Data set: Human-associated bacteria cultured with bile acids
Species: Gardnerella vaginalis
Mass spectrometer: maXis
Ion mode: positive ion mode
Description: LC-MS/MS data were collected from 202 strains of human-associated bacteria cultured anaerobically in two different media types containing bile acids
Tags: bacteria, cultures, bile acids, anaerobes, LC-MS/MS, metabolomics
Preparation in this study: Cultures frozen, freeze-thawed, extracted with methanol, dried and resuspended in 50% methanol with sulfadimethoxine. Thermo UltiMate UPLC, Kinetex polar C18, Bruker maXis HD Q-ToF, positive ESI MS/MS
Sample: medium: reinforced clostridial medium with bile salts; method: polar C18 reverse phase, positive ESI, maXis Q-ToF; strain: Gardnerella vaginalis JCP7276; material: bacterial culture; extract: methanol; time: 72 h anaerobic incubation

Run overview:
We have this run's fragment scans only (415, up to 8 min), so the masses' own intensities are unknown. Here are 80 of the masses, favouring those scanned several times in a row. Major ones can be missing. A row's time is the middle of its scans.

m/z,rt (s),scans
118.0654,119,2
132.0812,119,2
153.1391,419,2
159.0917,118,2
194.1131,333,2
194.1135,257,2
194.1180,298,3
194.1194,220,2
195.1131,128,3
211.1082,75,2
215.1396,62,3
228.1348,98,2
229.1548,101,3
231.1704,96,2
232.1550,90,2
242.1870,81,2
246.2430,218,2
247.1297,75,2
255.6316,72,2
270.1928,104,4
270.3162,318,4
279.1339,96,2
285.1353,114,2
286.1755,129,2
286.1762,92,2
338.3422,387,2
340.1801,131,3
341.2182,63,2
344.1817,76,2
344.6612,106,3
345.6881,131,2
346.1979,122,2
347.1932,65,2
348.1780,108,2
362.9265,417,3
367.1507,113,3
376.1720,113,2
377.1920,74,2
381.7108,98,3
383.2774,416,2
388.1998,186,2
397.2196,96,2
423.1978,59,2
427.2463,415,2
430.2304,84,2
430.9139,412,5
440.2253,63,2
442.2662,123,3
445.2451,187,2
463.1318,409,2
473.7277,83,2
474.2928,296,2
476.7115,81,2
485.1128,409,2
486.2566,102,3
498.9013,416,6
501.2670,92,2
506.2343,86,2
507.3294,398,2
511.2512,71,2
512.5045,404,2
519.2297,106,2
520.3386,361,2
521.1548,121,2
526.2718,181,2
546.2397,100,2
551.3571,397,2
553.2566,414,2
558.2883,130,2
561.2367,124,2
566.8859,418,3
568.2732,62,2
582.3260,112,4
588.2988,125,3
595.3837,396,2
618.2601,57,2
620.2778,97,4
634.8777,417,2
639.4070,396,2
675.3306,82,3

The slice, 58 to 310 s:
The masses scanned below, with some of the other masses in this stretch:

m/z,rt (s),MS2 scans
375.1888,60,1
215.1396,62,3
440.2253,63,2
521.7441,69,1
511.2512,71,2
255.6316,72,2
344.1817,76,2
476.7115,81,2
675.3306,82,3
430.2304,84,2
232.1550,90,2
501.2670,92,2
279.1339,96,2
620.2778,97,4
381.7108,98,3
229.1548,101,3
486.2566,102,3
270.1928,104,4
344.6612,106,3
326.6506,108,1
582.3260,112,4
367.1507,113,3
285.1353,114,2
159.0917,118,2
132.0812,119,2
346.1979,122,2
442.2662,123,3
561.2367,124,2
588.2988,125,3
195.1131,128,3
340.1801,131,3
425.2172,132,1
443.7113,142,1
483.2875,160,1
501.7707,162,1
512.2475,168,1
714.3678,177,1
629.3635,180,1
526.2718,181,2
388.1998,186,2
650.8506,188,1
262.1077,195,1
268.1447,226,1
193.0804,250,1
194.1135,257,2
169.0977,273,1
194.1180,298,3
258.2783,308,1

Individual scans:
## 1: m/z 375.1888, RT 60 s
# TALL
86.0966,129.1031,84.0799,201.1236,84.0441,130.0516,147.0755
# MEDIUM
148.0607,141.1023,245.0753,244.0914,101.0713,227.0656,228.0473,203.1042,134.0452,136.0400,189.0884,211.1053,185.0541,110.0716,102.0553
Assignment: Ion C15H27N4O7+, likely [M+H]+ of C15H26N4O7; structure open. A better scan would help confirm this.
Chance of each structure for C15H26N4O7 [M+H]+: Leu-Asn-Glu, CC(C)CC(N)C(=O)NC(CC(N)=O)C(=O)NC(CCC(=O)O)C(=O)O (6%); Ile-Asn-Glu, CCC(C)C(N)C(=O)NC(CC(N)=O)C(=O)NC(CCC(=O)O)C(=O)O (5%); other (89%)
Peaks: 245.0753 C9H13N2O6+; 244.0914 C9H14N3O5+; 227.0656 C9H11N2O5+; 203.1042 C11H13N3O+•; 201.1236 C9H17N2O3+; 148.0607 C5H10NO4+; 147.0755 C5H11N2O3+; 141.1023 C7H13N2O+; 136.0400 C7H6NO2+; 134.0452 C4H8NO4+; 130.0516 C8H6N2+•; 129.1031 C6H13N2O+; 110.0716 C5H8N3+; 102.0553 C4H8NO2+; 101.0713 C4H9N2O+; 86.0966 C5H12N+; 84.0799 C5H10N+; 84.0441 C4H6NO+

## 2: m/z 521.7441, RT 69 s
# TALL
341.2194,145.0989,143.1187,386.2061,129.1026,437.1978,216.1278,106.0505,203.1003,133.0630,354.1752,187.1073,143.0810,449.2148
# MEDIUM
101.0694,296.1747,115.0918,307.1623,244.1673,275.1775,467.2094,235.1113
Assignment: Low-mass fragments fit 143.1187 C7H15N2O+, 143.0810 C6H11N2O2+, 129.1026 C6H13N2O+, 106.0505 C3H8NO3+.

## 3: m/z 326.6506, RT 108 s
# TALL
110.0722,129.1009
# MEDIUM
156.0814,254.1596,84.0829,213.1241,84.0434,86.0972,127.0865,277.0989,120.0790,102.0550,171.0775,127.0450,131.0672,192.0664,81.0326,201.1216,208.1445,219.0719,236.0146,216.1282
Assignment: Low-mass fragments fit 102.0550 C4H8NO2+, 86.0972 C5H12N+. Often a marker: 86.0972 (leucine or isoleucine immonium); isomers are possible.

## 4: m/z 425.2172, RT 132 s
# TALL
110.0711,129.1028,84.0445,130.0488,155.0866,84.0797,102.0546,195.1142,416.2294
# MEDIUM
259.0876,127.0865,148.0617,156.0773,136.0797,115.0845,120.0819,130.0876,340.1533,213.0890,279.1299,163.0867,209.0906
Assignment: Low-mass fragments fit 129.1028 C6H13N2O+, 110.0711 C5H8N3+, 102.0546 C4H8NO2+, 84.0445 C4H6NO+. Often a marker: 110.0711 (histidine immonium), 84.0445 (glutamate or glutamine fragment); isomers are possible.

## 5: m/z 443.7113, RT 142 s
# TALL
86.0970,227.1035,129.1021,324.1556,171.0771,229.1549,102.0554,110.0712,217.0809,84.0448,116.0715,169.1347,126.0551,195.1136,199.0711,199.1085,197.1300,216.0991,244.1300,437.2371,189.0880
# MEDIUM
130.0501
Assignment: Low-mass fragments fit 130.0501 C5H8NO3+, 126.0551 C6H8NO2+, 116.0715 C5H10NO2+, 102.0554 C4H8NO2+, 86.0970 C5H12N+, 84.0448 C4H6NO+. Often a marker: 86.0970 (leucine or isoleucine immonium), 84.0448 (glutamate or glutamine fragment); isomers are possible.

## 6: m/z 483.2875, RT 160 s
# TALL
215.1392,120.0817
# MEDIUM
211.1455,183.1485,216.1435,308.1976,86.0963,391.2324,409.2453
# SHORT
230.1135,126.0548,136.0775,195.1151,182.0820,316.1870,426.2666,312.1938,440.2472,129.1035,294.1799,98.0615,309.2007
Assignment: Low-mass fragments fit 120.0817 C8H10N+, 86.0963 C5H12N+. Often a marker: 120.0817 (phenylalanine immonium); isomers are possible.

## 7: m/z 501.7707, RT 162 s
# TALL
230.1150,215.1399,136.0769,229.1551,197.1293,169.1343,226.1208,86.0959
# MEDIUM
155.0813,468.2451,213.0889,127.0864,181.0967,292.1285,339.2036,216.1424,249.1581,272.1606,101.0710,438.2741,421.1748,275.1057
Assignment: Low-mass fragments fit 169.1343 C9H17N2O+, 101.0710 C4H9N2O+, 86.0959 C5H12N+.

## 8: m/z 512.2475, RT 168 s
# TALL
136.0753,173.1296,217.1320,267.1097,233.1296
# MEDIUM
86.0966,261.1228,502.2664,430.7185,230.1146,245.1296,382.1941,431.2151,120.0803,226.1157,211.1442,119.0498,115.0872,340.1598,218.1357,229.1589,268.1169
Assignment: Low-mass fragments fit 120.0803 C8H10N+, 115.0872 C5H11N2O+, 86.0966 C5H12N+. Often a marker: 86.0966 (leucine or isoleucine immonium); isomers are possible.

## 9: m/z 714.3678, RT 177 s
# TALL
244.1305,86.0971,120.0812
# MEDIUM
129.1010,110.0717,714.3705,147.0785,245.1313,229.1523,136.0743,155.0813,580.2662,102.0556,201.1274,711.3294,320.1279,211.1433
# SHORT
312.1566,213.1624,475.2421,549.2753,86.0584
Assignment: Low-mass fragments fit 120.0812 C8H10N+, 102.0556 C4H8NO2+, 86.0971 C5H12N+. Often a marker: 120.0812 (phenylalanine immonium), 86.0971 (leucine or isoleucine immonium); isomers are possible.

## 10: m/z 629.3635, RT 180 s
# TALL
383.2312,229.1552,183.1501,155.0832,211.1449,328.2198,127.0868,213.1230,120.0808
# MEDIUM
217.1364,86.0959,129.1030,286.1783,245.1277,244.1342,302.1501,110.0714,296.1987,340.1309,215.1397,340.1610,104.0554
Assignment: Best ion formula, uncertain: C32H49N6O7+. A better scan would help confirm this.
Chance of each structure for C32H48N6O7 [M+H]+: CCC(C)C(NC(=O)C1CCCN1C(=O)C(Cc1ccccc1)NC(=O)C1CCCN1C(=O)CN)C(=O)NC(C(=O)O)C(C)C (10%); CCC(C)C(NC(=O)C(NC(=O)C1CCCN1C(=O)C(Cc1ccccc1)NC(=O)C1CCCN1C(=O)CN)C(C)C)C(=O)O (4%); other (86%)
Peaks: 340.1610 C14H22N5O5+; 328.2198 C11H30N5O6+; 302.1501 C16H20N3O3+; 245.1277 C14H17N2O2+; 244.1342 C15H18NO2+; 229.1552 C11H21N2O3+; 215.1397 C10H19N2O3+; 213.1230 C10H17N2O3+; 211.1449 C11H19N2O2+; 183.1501 C10H19N2O+; 129.1030 C6H13N2O+; 127.0868 C6H11N2O+; 120.0808 C8H10N+; 110.0714 C5H8N3+; 86.0959 C5H12N+

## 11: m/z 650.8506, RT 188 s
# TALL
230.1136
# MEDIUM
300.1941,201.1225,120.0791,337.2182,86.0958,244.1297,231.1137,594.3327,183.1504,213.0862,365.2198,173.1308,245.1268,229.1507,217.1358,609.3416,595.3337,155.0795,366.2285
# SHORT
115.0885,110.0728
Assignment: Low-mass fragments fit 86.0958 C5H12N+. Often a marker: 86.0958 (leucine or isoleucine immonium); isomers are possible.

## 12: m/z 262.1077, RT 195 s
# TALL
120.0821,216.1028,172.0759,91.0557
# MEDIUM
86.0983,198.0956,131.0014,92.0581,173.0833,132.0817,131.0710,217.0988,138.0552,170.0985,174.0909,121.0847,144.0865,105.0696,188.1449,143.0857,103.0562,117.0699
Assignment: Best ion formula, uncertain: C14H16NO4+. A better scan would help confirm this.

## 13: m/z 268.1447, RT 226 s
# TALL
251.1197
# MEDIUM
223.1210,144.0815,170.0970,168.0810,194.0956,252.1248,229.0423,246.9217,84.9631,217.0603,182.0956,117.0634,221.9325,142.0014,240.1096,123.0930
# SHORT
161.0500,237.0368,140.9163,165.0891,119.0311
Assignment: Best ion formula, uncertain: C16H18N3O+.

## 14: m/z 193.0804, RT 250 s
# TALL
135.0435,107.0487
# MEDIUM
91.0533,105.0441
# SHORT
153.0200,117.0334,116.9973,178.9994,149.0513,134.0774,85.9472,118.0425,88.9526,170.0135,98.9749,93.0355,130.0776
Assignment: Low-mass fragments fit 105.0441 C6H5N2+, 91.0533 C7H7+.

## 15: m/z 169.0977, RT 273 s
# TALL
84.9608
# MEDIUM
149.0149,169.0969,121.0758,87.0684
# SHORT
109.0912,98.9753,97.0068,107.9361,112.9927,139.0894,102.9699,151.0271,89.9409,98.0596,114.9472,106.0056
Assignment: Best ion formula, uncertain: C8H13N2O2+. A better scan would help confirm this. Some main peaks are unassigned, so the spectrum may be mixed.

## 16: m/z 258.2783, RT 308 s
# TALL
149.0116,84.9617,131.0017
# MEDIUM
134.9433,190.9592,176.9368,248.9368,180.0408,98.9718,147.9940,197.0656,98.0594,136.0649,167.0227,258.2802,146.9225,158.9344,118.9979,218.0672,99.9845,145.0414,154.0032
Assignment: Unassigned.

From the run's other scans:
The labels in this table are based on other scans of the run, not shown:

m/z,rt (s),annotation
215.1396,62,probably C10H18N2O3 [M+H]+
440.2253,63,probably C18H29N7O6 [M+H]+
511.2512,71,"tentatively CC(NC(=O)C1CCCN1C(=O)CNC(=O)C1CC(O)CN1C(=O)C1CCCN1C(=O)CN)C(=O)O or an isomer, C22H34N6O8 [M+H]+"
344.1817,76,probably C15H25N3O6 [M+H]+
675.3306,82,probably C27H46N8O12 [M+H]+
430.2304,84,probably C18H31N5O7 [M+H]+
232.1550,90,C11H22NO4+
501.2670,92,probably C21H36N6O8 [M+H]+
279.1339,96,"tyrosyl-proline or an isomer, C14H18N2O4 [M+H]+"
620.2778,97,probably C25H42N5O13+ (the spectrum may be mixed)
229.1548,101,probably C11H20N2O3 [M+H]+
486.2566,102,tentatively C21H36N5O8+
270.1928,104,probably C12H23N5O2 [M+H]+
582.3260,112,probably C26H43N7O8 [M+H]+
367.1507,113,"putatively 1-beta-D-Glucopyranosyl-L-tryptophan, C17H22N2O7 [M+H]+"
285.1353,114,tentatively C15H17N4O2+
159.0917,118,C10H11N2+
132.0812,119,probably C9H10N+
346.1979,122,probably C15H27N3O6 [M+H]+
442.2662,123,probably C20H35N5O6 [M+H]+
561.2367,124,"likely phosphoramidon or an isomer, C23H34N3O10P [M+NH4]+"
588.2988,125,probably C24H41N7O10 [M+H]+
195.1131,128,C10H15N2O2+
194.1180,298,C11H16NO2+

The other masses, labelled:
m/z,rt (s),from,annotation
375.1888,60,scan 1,probably C15H26N4O7 [M+H]+
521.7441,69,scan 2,no label
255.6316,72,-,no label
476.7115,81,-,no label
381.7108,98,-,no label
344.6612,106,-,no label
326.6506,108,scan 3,no label
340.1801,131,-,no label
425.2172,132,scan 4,no label
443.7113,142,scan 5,no label
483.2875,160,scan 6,no label
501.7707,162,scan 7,no label
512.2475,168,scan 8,no label
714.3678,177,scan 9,no label
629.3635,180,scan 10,tentatively C32H49N6O7+
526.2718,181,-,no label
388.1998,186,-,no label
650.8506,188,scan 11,no label
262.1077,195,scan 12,tentatively C14H16NO4+
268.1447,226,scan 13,tentatively C16H18N3O+
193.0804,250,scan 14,no label
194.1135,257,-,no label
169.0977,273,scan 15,tentatively C8H13N2O2+ (the spectrum may be mixed)
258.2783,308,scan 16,no label